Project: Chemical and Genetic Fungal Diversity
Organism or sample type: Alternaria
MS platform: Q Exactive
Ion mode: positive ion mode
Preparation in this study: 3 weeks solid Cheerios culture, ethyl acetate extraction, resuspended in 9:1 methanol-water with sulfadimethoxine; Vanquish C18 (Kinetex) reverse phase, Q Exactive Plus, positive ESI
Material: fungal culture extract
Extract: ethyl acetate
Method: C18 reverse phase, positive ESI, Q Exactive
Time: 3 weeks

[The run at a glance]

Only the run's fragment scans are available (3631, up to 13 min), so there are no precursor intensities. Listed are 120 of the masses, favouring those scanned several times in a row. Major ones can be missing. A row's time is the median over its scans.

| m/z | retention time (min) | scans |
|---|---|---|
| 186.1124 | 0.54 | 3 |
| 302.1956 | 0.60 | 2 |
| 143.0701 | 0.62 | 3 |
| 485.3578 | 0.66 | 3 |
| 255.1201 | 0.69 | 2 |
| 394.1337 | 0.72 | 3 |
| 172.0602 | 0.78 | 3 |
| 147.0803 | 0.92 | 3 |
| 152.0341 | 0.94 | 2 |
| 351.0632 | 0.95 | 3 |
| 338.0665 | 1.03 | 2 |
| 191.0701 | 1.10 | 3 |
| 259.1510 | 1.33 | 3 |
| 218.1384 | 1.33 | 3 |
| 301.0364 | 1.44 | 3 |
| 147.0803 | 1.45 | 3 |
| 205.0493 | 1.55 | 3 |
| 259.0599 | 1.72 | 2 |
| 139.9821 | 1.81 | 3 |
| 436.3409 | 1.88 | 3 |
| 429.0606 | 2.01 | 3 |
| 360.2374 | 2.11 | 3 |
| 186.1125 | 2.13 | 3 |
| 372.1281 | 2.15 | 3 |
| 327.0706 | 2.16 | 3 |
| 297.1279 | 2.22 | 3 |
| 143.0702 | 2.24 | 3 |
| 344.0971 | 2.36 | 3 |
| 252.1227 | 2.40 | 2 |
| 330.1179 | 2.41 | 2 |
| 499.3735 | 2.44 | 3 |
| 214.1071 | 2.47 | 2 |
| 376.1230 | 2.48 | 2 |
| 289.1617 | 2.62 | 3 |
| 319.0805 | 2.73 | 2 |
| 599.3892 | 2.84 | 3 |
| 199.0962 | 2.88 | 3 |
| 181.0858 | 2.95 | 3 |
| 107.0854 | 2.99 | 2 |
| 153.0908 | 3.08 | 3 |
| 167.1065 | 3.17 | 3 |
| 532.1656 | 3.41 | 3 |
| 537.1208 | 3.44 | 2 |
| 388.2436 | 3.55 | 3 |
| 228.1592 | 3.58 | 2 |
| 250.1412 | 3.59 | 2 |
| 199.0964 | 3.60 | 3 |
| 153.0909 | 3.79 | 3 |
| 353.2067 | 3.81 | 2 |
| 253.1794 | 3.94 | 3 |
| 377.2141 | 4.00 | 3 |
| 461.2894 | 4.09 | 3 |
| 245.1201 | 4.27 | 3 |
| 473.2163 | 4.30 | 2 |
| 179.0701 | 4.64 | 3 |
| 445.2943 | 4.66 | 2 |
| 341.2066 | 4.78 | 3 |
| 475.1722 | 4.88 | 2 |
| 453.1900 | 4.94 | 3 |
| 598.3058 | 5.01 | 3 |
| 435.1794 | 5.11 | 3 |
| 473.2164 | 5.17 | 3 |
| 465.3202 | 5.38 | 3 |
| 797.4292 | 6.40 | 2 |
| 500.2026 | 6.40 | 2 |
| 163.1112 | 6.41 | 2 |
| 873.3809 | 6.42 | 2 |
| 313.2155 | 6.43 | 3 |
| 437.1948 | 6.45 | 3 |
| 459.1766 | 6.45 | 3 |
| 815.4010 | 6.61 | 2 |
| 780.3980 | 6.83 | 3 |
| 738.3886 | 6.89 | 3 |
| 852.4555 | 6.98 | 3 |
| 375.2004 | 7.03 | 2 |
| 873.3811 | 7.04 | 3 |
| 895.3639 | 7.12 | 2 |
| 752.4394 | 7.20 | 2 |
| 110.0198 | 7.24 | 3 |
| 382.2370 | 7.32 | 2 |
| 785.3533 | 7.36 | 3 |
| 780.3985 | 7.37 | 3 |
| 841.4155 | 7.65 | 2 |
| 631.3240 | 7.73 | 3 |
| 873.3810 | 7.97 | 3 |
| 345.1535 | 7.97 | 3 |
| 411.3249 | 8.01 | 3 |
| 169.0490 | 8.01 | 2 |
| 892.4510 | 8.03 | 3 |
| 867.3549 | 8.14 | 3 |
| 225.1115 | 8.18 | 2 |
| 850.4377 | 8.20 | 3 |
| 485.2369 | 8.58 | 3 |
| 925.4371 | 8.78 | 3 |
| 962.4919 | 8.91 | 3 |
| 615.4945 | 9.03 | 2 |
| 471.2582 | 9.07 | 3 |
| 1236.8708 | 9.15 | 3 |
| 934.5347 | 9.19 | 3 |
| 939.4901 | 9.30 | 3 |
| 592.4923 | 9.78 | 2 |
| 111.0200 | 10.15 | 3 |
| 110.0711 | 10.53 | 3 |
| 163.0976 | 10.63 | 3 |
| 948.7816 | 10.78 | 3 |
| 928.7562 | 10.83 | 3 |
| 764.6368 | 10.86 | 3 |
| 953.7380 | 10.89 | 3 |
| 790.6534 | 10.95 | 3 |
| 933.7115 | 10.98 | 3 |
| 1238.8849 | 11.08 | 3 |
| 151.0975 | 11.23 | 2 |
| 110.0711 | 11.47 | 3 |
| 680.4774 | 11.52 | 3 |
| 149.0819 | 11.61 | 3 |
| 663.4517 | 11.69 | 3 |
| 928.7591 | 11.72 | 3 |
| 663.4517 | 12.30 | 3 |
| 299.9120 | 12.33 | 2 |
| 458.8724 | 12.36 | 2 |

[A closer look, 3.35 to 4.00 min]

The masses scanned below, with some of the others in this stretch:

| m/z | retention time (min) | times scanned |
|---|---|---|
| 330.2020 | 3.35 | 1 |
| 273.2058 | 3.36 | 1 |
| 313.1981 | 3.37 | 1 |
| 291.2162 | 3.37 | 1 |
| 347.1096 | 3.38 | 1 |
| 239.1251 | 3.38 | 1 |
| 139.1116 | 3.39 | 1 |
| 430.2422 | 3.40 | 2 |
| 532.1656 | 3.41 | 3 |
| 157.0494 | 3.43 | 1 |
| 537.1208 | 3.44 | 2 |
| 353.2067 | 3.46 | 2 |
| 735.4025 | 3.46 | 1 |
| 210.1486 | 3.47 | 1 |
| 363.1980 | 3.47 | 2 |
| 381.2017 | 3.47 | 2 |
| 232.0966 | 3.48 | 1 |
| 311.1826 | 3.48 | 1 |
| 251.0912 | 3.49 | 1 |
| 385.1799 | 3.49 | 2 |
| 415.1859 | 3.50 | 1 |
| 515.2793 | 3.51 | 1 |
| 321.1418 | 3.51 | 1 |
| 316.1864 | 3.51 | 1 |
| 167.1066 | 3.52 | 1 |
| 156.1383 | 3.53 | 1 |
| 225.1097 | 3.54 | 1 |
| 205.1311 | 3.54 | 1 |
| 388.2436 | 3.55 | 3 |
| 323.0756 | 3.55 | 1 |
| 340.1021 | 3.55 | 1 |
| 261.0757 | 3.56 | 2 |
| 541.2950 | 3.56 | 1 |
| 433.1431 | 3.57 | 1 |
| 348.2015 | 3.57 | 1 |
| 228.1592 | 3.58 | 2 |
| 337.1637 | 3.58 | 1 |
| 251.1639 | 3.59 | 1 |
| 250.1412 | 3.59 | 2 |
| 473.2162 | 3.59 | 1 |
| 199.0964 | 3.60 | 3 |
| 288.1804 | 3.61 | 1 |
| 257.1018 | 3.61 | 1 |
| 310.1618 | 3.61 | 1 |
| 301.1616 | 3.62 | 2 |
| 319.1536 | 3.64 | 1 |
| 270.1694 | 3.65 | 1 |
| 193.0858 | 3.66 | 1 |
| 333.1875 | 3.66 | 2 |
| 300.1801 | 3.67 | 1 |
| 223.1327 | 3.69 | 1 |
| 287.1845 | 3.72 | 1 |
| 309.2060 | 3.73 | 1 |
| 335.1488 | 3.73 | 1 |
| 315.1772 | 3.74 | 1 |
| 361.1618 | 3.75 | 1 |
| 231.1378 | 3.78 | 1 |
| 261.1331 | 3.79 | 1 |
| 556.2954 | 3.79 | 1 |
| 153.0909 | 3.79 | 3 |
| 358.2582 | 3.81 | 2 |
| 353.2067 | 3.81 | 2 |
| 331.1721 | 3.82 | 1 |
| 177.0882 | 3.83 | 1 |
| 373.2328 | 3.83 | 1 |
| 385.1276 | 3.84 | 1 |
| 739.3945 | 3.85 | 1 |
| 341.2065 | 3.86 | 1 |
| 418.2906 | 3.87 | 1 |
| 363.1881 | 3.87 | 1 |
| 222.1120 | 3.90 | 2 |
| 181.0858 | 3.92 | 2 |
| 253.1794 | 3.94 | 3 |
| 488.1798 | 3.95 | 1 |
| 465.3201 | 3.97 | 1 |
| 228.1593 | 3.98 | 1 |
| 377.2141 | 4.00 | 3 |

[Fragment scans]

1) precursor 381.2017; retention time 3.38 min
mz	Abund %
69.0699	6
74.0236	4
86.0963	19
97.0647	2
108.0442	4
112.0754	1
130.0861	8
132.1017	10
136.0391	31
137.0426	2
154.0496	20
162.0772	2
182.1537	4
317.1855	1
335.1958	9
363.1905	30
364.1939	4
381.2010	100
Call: Formula only (level 4): C19H28N2O6, [M+H]+.
Peak formulas, by exact mass: 69.0699 C5H9+ | 74.0236 C2H4NO2+ | 86.0963 C5H12N+ | 97.0647 C6H9O+ | 108.0442 C6H6NO+ | 112.0754 C6H10NO+ | 130.0861 C6H12NO2+ | 132.1017 C6H14NO2+ | 136.0391 C7H6NO2+ | 154.0496 C7H8NO3+ | 182.1537 C11H20NO+ | 317.1855 C18H25N2O3+ | 335.1958 C18H27N2O4+ | 363.1905 C19H27N2O5+ | 381.2010 C19H29N2O6+ precursor

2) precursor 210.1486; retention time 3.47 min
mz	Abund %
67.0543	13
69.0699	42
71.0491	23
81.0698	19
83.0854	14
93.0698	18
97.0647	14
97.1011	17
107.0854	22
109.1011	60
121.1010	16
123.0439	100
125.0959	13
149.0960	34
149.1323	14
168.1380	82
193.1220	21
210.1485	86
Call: Composition C12H20NO2+; not identified further.
Peak formulas, by exact mass: 67.0543 C5H7+ | 69.0699 C5H9+ | 71.0491 C4H7O+ | 81.0698 C6H9+ | 83.0854 C6H11+ | 93.0698 C7H9+ | 97.0647 C6H9O+ | 97.1011 C7H13+ | 107.0854 C8H11+ | 109.1011 C8H13+ | 121.1010 C9H13+ | 123.0439 C7H7O2+ | 125.0959 C8H13O+ | 149.0960 C10H13O+ | 149.1323 C11H17+ | 168.1380 C10H18NO+ | 193.1220 C12H17O2+ | 210.1485 C12H20NO2+ precursor

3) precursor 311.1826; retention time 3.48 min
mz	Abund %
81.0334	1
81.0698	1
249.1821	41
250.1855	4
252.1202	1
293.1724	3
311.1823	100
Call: C15H28NaO5+; most likely C15H28O5 as [M+Na]+. No structure assigned.
Possible structures for C15H28O5 [M+Na]+ (probability): 3-hydroxypentadecanedioic acid, O=C(O)CCCCCCCCCCCC(O)CC(=O)O, p=0.18 | something else, p=0.82
Peak formulas, by exact mass: 249.1821 C14H26NaO2+ | 293.1724 C15H26NaO4+ | 311.1823 C15H28NaO5+ precursor

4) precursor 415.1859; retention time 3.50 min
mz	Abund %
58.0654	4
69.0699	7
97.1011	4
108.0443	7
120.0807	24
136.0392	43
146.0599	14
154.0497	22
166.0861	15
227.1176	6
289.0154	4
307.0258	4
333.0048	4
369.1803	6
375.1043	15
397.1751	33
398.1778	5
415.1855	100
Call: Best ion formula, uncertain: C22H27N2O6+.
Peak formulas, by exact mass: 58.0654 C3H8N+ | 69.0699 C5H9+ | 97.1011 C7H13+ | 108.0443 C6H6NO+ | 120.0807 C8H10N+ | 136.0392 C7H6NO2+ | 146.0599 C9H8NO+ | 154.0497 C7H8NO3+ | 166.0861 C9H12NO2+ | 227.1176 C14H15N2O+ | 369.1803 C21H25N2O4+ | 397.1751 C22H25N2O5+ | 415.1855 C22H27N2O6+ precursor

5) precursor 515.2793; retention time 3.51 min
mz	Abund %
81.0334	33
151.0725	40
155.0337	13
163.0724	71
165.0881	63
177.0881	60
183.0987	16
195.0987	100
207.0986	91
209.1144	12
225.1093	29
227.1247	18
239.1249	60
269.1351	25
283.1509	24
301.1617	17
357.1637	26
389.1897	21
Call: Low-mass fragments fit 155.0337 C7H7O4+, 81.0334 C5H5O+. No confident formula. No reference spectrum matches.

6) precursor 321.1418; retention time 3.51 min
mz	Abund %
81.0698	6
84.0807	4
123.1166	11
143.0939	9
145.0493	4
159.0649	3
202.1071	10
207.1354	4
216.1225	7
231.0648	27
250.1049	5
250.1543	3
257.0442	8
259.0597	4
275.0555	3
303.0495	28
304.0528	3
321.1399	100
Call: Best ion formula, uncertain: C14H22N2NaO5+. This ion alone may not settle the call.
Peak formulas, by exact mass: 81.0698 C6H9+ | 84.0807 C5H10N+ | 123.1166 C9H15+ | 145.0493 C6H9O4+ | 159.0649 C7H11O4+ | 202.1071 C9H16NO4+ | 207.1354 C11H20NaO2+ | 216.1225 C10H18NO4+ | 250.1049 C11H17NNaO4+ | 321.1399 C14H22N2NaO5+ precursor

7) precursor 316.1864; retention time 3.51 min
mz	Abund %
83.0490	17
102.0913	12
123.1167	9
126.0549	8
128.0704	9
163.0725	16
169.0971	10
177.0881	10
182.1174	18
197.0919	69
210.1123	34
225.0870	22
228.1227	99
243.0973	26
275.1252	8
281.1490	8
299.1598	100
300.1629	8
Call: Best ion formula, uncertain: C14H26N3O5+.
Peak formulas, by exact mass: 83.0490 C5H7O+ | 102.0913 C5H12NO+ | 123.1167 C9H15+ | 126.0549 C6H8NO2+ | 128.0704 C6H10NO2+ | 169.0971 C8H13N2O2+ | 182.1174 C10H16NO2+ | 197.0919 C9H13N2O3+ | 210.1123 C11H16NO3+ | 228.1227 C11H18NO4+ | 243.0973 C10H15N2O5+ | 281.1490 C14H21N2O4+ | 299.1598 C14H23N2O5+

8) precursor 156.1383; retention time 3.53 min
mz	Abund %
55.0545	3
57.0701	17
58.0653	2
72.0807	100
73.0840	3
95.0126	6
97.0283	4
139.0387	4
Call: Composition C9H18NO+; not identified further.
Possible structures (probability): Imagabalin, CCCC(C)CC(N)CC(=O)O as [M+H-H2O]+, p=0.22 | 5-amino-2,6-dimethylhept-2-en-4-one, CC(C)=CC(=O)C(N)C(C)C as [M+H]+, p=0.09 | 5-amino-2-methyloct-2-en-4-one, CCCC(N)C(=O)C=C(C)C as [M+H]+, p=0.04 | something else, p=0.65
Peak formulas, by exact mass: 57.0701 C4H9+ | 72.0807 C4H10N+

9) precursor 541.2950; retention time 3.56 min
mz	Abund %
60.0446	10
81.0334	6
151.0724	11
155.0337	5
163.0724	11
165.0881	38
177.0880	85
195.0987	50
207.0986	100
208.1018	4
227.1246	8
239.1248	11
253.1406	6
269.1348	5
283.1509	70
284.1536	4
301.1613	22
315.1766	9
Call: Low-mass fragments fit 81.0334 C5H5O+, 60.0446 C2H6NO+. No confident formula. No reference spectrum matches.

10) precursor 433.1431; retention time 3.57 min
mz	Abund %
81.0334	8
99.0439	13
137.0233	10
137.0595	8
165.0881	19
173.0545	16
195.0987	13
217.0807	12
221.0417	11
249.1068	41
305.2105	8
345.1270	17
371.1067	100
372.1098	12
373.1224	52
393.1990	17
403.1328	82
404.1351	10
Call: Losses from the precursor: CH2O to 403.1328, C2H4O2 to 373.1224. Low-mass fragments fit 99.0439 C5H7O2+, 81.0334 C5H5O+. No confident formula. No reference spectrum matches.

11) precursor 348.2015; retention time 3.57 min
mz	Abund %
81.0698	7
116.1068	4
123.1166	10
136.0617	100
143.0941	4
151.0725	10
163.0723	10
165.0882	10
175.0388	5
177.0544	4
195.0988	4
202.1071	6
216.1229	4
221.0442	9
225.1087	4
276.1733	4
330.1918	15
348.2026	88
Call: Best ion formula, uncertain: C17H26N5O3+. A better scan would help confirm this.
Peak formulas, by exact mass: 81.0698 C6H9+ | 116.1068 C6H14NO+ | 123.1166 C9H15+ | 136.0617 C5H6N5+ | 175.0388 C10H7O3+ | 177.0544 C10H9O3+ | 330.1918 C17H24N5O2+ | 348.2026 C17H26N5O3+ precursor

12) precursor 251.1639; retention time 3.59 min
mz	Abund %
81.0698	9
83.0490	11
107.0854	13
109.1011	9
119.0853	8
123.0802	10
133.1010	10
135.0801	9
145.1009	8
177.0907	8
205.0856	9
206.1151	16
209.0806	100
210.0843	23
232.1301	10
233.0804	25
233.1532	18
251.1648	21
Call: C15H23O3+; most likely C15H22O3 as [M+H]+. No structure assigned. Much of the strong signal is not assigned to this ion.

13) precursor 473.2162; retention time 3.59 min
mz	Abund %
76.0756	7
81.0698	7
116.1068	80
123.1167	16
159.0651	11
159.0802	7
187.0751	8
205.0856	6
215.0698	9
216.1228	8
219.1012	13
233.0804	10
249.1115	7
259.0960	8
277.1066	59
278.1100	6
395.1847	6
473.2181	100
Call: Best ion formula, uncertain: C26H33O8+.
Peak formulas, by exact mass: 81.0698 C6H9+ | 123.1167 C9H15+ | 159.0651 C7H11O4+ | 159.0802 C11H11O+ | 187.0751 C12H11O2+ | 205.0856 C12H13O3+ | 215.0698 C13H11O3+ | 219.1012 C13H15O3+ | 233.0804 C13H13O4+ | 249.1115 C14H17O4+ | 259.0960 C15H15O4+ | 277.1066 C15H17O5+ | 395.1847 C24H27O5+ | 473.2181 C26H33O8+ precursor

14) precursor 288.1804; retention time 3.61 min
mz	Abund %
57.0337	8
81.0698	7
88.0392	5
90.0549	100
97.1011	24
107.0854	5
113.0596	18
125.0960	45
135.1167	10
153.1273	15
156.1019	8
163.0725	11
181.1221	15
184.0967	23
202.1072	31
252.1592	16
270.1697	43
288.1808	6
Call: C14H26NO5+; most likely C14H25NO5 as [M+H]+. No structure assigned. Likely class: Carboxylic acids and derivatives.
Peak formulas, by exact mass: 57.0337 C3H5O+ | 81.0698 C6H9+ | 88.0392 C3H6NO2+ | 90.0549 C3H8NO2+ | 97.1011 C7H13+ | 107.0854 C8H11+ | 113.0596 C6H9O2+ | 125.0960 C8H13O+ | 135.1167 C10H15+ | 153.1273 C10H17O+ | 156.1019 C8H14NO2+ | 181.1221 C11H17O2+ | 184.0967 C9H14NO3+ | 202.1072 C9H16NO4+ | 252.1592 C14H22NO3+ | 270.1697 C14H24NO4+ | 288.1808 C14H26NO5+ precursor

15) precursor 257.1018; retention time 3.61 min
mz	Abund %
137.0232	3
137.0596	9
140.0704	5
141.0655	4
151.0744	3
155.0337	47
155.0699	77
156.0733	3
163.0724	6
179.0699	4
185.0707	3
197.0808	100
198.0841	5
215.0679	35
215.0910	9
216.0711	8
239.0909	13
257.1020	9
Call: C12H17O6+; most likely C12H16O6 as [M+H]+. No structure assigned.
Peak formulas, by exact mass: 137.0596 C8H9O2+ | 155.0337 C7H7O4+ | 155.0699 C8H11O3+ | 197.0808 C10H13O4+ | 215.0910 C10H15O5+ | 239.0909 C12H15O5+ | 257.1020 C12H17O6+ precursor

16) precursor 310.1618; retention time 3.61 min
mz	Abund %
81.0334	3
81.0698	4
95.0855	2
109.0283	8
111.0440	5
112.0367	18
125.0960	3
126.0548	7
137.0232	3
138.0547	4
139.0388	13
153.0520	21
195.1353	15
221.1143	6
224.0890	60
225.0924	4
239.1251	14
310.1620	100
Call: Elutes with scan 14, and the two masses fit one molecule, C14H25NO5, as [M+H]+ there and [M+Na]+ here. The ion is then C14H25NNaO5+.
Peak formulas, by exact mass: 81.0334 C5H5O+ | 81.0698 C6H9+ | 109.0283 C6H5O2+ | 111.0440 C6H7O2+ | 112.0367 C3H7NNaO2+ | 125.0960 C8H13O+ | 126.0548 C6H8NO2+ | 137.0232 C7H5O3+ | 138.0547 C7H8NO2+ | 139.0388 C7H7O3+ | 153.0520 C6H10NaO3+ | 195.1353 C10H20NaO2+ | 221.1143 C11H18NaO3+ | 224.0890 C9H15NNaO4+ | 239.1251 C11H20NaO4+ | 310.1620 C14H25NNaO5+ precursor

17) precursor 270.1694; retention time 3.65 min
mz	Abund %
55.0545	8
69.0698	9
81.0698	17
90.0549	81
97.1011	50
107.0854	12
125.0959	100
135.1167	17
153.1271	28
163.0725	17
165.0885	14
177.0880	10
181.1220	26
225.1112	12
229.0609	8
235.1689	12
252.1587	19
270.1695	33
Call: Appears at about the same time as scan 14, and together they fit one molecule, C14H25NO5, as [M+H]+ there and [M+H-H2O]+ here. The ion is then C14H24NO4+.
Peak formulas, by exact mass: 55.0545 C4H7+ | 69.0698 C5H9+ | 81.0698 C6H9+ | 90.0549 C3H8NO2+ | 97.1011 C7H13+ | 107.0854 C8H11+ | 125.0959 C8H13O+ | 135.1167 C10H15+ | 153.1271 C10H17O+ | 181.1220 C11H17O2+ | 225.1112 C12H17O4+ | 252.1587 C14H22NO3+ | 270.1695 C14H24NO4+ precursor

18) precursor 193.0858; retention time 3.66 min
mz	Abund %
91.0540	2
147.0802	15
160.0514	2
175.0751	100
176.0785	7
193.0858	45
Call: Composition C11H13O3+; not identified further.
Peak formulas, by exact mass: 147.0802 C10H11O+ | 175.0751 C11H11O2+ | 193.0858 C11H13O3+ precursor

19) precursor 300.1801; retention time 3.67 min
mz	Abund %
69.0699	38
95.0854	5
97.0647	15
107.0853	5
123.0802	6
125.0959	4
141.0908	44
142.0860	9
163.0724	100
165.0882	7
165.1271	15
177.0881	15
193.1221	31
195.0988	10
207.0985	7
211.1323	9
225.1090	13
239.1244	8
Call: Composition C15H26NO5+; not identified further.
Peak formulas, by exact mass: 69.0699 C5H9+ | 95.0854 C7H11+ | 97.0647 C6H9O+ | 107.0853 C8H11+ | 123.0802 C8H11O+ | 125.0959 C8H13O+ | 141.0908 C8H13O2+ | 142.0860 C7H12NO2+ | 165.1271 C11H17O+ | 193.1221 C12H17O2+ | 211.1323 C12H19O3+

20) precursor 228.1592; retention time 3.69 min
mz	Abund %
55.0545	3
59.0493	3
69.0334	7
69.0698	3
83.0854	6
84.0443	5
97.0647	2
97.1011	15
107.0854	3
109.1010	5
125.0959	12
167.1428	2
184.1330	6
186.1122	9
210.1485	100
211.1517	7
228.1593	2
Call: C12H22NO3+; most likely C12H21NO3 as [M+H]+. No structure assigned.
Peak formulas, by exact mass: 69.0334 C4H5O+ | 83.0854 C6H11+ | 84.0443 C4H6NO+ | 97.1011 C7H13+ | 109.1010 C8H13+ | 125.0959 C8H13O+ | 184.1330 C10H18NO2+ | 186.1122 C9H16NO3+ | 210.1485 C12H20NO2+ | 228.1593 C12H22NO3+ precursor

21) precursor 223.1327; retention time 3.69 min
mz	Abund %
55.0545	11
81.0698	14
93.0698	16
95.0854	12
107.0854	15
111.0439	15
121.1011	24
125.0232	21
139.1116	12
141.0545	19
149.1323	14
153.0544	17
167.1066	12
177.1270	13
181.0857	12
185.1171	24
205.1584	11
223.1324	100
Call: Composition C13H19O3+; not identified further.
Peak formulas, by exact mass: 55.0545 C4H7+ | 81.0698 C6H9+ | 93.0698 C7H9+ | 95.0854 C7H11+ | 107.0854 C8H11+ | 111.0439 C6H7O2+ | 121.1011 C9H13+ | 125.0232 C6H5O3+ | 139.1116 C9H15O+ | 141.0545 C7H9O3+ | 149.1323 C11H17+ | 153.0544 C8H9O3+ | 167.1066 C10H15O2+ | 177.1270 C12H17O+ | 181.0857 C10H13O3+ | 185.1171 C10H17O3+ | 223.1324 C13H19O3+ precursor

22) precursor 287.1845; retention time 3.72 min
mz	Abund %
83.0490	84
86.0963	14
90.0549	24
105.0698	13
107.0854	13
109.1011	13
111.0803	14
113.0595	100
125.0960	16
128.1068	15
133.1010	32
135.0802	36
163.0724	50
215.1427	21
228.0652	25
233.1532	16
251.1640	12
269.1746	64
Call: C15H27O5+ fits the precursor's mass; [M+H]+ of C15H26O5. Structure not assigned.
Peak formulas, by exact mass: 83.0490 C5H7O+ | 105.0698 C8H9+ | 107.0854 C8H11+ | 109.1011 C8H13+ | 111.0803 C7H11O+ | 113.0595 C6H9O2+ | 125.0960 C8H13O+ | 133.1010 C10H13+ | 135.0802 C9H11O+ | 215.1427 C15H19O+ | 233.1532 C15H21O2+ | 251.1640 C15H23O3+ | 269.1746 C15H25O4+

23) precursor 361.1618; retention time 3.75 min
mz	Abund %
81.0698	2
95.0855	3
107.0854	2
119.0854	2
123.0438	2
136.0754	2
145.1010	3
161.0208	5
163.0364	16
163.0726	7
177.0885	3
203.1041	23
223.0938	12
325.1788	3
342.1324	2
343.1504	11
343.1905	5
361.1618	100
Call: C18H26NaO6+; most likely C18H26O6 as [M+Na]+. No structure assigned.
Peak formulas, by exact mass: 81.0698 C6H9+ | 95.0855 C7H11+ | 107.0854 C8H11+ | 119.0854 C9H11+ | 123.0438 C7H7O2+ | 145.1010 C11H13+ | 161.0208 C7H6NaO3+ | 163.0364 C7H8NaO3+ | 163.0726 C8H12NaO2+ | 177.0885 C9H14NaO2+ | 203.1041 C11H16NaO2+ | 223.0938 C10H16NaO4+ | 343.1504 C18H24NaO5+ | 361.1618 C18H26NaO6+ precursor

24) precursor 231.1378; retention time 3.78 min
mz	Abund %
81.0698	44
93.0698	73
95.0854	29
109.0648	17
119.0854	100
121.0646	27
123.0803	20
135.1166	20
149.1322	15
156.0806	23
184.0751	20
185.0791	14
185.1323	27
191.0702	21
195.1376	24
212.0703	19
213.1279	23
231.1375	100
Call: Composition C15H19O2+; not identified further.
Peak formulas, by exact mass: 81.0698 C6H9+ | 93.0698 C7H9+ | 95.0854 C7H11+ | 109.0648 C7H9O+ | 119.0854 C9H11+ | 121.0646 C8H9O+ | 123.0803 C8H11O+ | 135.1166 C10H15+ | 149.1322 C11H17+ | 185.1323 C14H17+ | 213.1279 C15H17O+ | 231.1375 C15H19O2+ precursor

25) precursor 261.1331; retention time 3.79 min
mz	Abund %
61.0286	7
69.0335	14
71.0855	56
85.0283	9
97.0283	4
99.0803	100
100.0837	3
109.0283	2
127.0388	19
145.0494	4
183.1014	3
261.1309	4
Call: Composition C12H21O6+; not identified further.
Peak formulas, by exact mass: 61.0286 C2H5O2+ | 69.0335 C4H5O+ | 71.0855 C5H11+ | 85.0283 C4H5O2+ | 97.0283 C5H5O2+ | 99.0803 C6H11O+ | 127.0388 C6H7O3+ | 145.0494 C6H9O4+ | 261.1309 C12H21O6+ precursor

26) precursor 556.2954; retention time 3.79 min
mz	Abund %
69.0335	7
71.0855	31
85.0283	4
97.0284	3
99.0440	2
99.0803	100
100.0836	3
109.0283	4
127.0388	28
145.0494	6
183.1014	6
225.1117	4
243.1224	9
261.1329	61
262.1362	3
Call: C24H46NO13+; most likely C24H42O13 as [M+NH4]+. No structure assigned. Likely class: Saccharolipids.
Possible structures for C24H42O13 [M+NH4]+ (probability): CCC(C)CC(=O)OC1C(CO)OC(OC2(CO)OC(CO)C(O)C2O)C(OC(=O)CC(C)CC)C1O, p=0.08 | CCCCCC(=O)OC1C(O)OC(COC2OC(CO)C(OC(=O)CCCCC)C(O)C2O)C(O)C1O, p=0.04 | CCCCCC(=O)OCC1OC(OC2OC(COC(=O)CCCCC)C(O)C(O)C2O)C(O)C(O)C1O, p=0.04 | CCCCCC(=O)OC1C(O)C(O)OC(COC2OC(CO)C(O)C(OC(=O)CCCCC)C2O)C1O, p=0.03 | something else, p=0.81
Peak formulas, by exact mass: 69.0335 C4H5O+ | 71.0855 C5H11+ | 99.0803 C6H11O+ | 127.0388 C6H7O3+ | 145.0494 C6H9O4+ | 183.1014 C10H15O3+ | 243.1224 C12H19O5+ | 261.1329 C12H21O6+

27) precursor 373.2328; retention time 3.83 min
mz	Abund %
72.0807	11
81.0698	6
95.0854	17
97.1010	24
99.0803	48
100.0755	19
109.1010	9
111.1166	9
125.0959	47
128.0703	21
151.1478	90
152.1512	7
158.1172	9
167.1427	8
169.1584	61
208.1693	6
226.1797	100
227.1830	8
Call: Best ion formula, uncertain: C18H33N2O6+. This ion alone may not settle the call.
Peak formulas, by exact mass: 72.0807 C4H10N+ | 81.0698 C6H9+ | 95.0854 C7H11+ | 97.1010 C7H13+ | 99.0803 C6H11O+ | 100.0755 C5H10NO+ | 109.1010 C8H13+ | 111.1166 C8H15+ | 125.0959 C8H13O+ | 128.0703 C6H10NO2+ | 151.1478 C11H19+ | 158.1172 C8H16NO2+ | 167.1427 C11H19O+ | 169.1584 C11H21O+ | 208.1693 C13H22NO+ | 226.1797 C13H24NO2+

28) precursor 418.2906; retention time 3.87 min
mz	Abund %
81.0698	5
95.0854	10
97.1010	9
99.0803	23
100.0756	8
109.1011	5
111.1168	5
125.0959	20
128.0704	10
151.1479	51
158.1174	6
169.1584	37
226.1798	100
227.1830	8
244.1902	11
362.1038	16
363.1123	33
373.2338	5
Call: Low-mass fragments fit 169.1584 C11H21O+, 158.1174 C8H16NO2+, 151.1479 C11H19+, 128.0704 C6H10NO2+, 125.0959 C8H13O+, 109.1011 C8H13+, 100.0756 C5H10NO+, 99.0803 C6H11O+, 97.1010 C7H13+, 95.0854 C7H11+, 81.0698 C6H9+. Ranked ion formulas (unconfirmed): C20H40N3O6+, score 0.26. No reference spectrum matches.

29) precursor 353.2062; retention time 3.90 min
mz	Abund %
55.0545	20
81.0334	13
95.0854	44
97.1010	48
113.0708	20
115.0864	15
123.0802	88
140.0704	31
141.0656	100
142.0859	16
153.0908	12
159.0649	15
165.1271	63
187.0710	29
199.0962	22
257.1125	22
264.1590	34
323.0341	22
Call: Best ion formula, uncertain: C18H29N2O5+. A better scan would help confirm this.
Peak formulas, by exact mass: 55.0545 C4H7+ | 81.0334 C5H5O+ | 95.0854 C7H11+ | 97.1010 C7H13+ | 113.0708 C5H9N2O+ | 115.0864 C5H11N2O+ | 123.0802 C8H11O+ | 140.0704 C7H10NO2+ | 141.0656 C6H9N2O2+ | 142.0859 C7H12NO2+ | 153.0908 C9H13O2+ | 159.0649 C7H11O4+ | 165.1271 C11H17O+ | 187.0710 C7H11N2O4+ | 199.0962 C10H15O4+ | 257.1125 C11H17N2O5+ | 264.1590 C15H22NO3+

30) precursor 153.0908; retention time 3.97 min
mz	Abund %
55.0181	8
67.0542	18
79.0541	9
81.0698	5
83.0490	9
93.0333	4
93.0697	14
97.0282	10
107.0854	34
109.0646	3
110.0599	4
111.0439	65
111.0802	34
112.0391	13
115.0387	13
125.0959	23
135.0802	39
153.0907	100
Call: Composition C9H13O2+; not identified further. May be an in-source fragment.
Peak formulas, by exact mass: 55.0181 C3H3O+ | 67.0542 C5H7+ | 79.0541 C6H7+ | 81.0698 C6H9+ | 83.0490 C5H7O+ | 93.0333 C6H5O+ | 93.0697 C7H9+ | 97.0282 C5H5O2+ | 107.0854 C8H11+ | 109.0646 C7H9O+ | 111.0439 C6H7O2+ | 111.0802 C7H11O+ | 125.0959 C8H13O+ | 135.0802 C9H11O+ | 153.0907 C9H13O2+ precursor

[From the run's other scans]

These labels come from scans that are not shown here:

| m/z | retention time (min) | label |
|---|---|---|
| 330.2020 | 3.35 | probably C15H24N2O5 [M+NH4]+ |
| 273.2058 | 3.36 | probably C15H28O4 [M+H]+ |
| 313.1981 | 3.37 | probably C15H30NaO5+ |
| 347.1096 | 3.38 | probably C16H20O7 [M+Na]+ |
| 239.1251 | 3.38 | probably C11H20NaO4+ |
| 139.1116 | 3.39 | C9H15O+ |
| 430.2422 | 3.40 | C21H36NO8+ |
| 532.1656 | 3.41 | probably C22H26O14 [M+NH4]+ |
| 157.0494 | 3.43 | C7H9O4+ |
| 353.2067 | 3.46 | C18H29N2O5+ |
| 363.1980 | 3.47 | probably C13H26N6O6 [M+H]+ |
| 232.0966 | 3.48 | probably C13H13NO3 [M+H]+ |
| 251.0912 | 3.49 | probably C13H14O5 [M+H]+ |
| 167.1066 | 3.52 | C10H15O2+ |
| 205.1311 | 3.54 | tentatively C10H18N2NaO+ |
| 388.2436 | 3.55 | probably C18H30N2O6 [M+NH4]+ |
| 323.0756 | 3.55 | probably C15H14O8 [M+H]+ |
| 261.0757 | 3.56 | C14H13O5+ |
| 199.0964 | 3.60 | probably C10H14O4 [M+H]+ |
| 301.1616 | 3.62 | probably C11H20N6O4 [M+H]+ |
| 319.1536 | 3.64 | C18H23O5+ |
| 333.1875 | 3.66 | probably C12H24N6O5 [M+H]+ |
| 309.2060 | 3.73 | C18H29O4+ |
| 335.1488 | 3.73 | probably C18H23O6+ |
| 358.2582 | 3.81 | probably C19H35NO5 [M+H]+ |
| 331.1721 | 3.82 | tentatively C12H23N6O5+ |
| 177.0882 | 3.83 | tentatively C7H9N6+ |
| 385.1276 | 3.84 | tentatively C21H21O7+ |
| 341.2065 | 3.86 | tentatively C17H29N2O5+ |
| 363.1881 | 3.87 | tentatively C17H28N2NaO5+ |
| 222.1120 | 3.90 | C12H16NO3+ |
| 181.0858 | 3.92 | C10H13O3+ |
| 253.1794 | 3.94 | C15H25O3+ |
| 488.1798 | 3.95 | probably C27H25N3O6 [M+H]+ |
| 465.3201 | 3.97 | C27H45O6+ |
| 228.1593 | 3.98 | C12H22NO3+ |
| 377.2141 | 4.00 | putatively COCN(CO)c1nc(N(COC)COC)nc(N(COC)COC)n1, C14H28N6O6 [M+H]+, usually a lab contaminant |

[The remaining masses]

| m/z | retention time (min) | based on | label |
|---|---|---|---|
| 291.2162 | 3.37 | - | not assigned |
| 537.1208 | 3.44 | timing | probably [M+Na]+ of the molecule that gives 532.1656 (C22H26O14) |
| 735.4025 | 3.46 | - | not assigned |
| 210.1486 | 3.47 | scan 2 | C12H20NO2+ |
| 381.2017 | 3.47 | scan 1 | probably C19H28N2O6 [M+H]+ |
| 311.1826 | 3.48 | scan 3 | probably C15H28O5 [M+Na]+ |
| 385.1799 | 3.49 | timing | probably [M+Na]+ of the molecule that gives 363.1980 (C13H26N6O6) |
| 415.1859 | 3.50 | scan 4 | tentatively C22H27N2O6+ |
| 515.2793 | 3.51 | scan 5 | not assigned |
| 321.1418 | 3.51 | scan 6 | tentatively C14H22N2NaO5+ |
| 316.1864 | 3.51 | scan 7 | tentatively C14H26N3O5+ |
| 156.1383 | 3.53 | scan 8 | C9H18NO+ |
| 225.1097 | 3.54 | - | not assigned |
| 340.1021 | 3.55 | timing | probably [M+NH4]+ of the molecule that gives 323.0756 (C15H14O8) |
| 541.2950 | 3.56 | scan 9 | not assigned |
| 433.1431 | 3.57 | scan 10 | not assigned |
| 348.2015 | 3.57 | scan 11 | tentatively C17H26N5O3+ |
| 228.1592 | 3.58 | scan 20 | probably C12H21NO3 [M+H]+ |
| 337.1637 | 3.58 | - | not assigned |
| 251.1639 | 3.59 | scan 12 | probably C15H22O3 [M+H]+ (the spectrum may be mixed) |
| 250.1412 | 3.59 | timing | probably [M+Na]+ of the molecule that gives 228.1592 (C12H21NO3) |
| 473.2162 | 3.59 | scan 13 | tentatively C26H33O8+ |
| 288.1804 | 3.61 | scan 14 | probably C14H25NO5 [M+H]+ |
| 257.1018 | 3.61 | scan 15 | probably C12H16O6 [M+H]+ |
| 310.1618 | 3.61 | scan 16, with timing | probably [M+Na]+ of the molecule that gives 288.1804 (C14H25NO5) |
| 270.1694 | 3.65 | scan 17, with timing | probably [M+H-H2O]+ of the molecule that gives 288.1804 (C14H25NO5) |
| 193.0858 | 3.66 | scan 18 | C11H13O3+ |
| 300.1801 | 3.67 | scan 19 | C15H26NO5+ |
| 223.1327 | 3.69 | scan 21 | C13H19O3+ |
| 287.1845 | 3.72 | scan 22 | probably C15H26O5 [M+H]+ |
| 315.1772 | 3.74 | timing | probably [M+H-H2O]+ of the molecule that gives 333.1875 (C12H24N6O5) |
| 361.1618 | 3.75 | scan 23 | probably C18H26O6 [M+Na]+ |
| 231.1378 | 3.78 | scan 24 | C15H19O2+ |
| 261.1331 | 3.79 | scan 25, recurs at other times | C12H21O6+ (perhaps background, or a peak's tail) |
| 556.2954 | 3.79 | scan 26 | probably C24H42O13 [M+NH4]+ |
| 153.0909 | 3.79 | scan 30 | C9H13O2+ |
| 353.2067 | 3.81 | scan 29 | tentatively C18H29N2O5+ |
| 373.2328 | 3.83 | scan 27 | tentatively C18H33N2O6+ |
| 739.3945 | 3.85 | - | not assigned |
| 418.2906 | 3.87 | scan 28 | not assigned |

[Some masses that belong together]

- At 3.41 min, 2 masses probably come from one molecule, C22H26O14: 532.1656 [M+NH4]+ and 537.1208 [M+Na]+.
- At 3.47 min, 2 masses probably come from one molecule, C13H26N6O6: 363.1980 [M+H]+ and 385.1799 [M+Na]+.
- At 3.55 min, 2 masses probably come from one molecule, C15H14O8: 323.0756 [M+H]+ and 340.1021 [M+NH4]+.
- At 3.58 min, 2 masses probably come from one molecule, C12H21NO3: 228.1592 [M+H]+ and 250.1412 [M+Na]+.
- At 3.61 min, 3 masses probably come from one molecule, C14H25NO5: 288.1804 [M+H]+, 310.1618 [M+Na]+ and 270.1694 [M+H-H2O]+.
- At 3.66 min, 2 masses probably come from one molecule, C12H24N6O5: 333.1875 [M+H]+ and 315.1772 [M+H-H2O]+.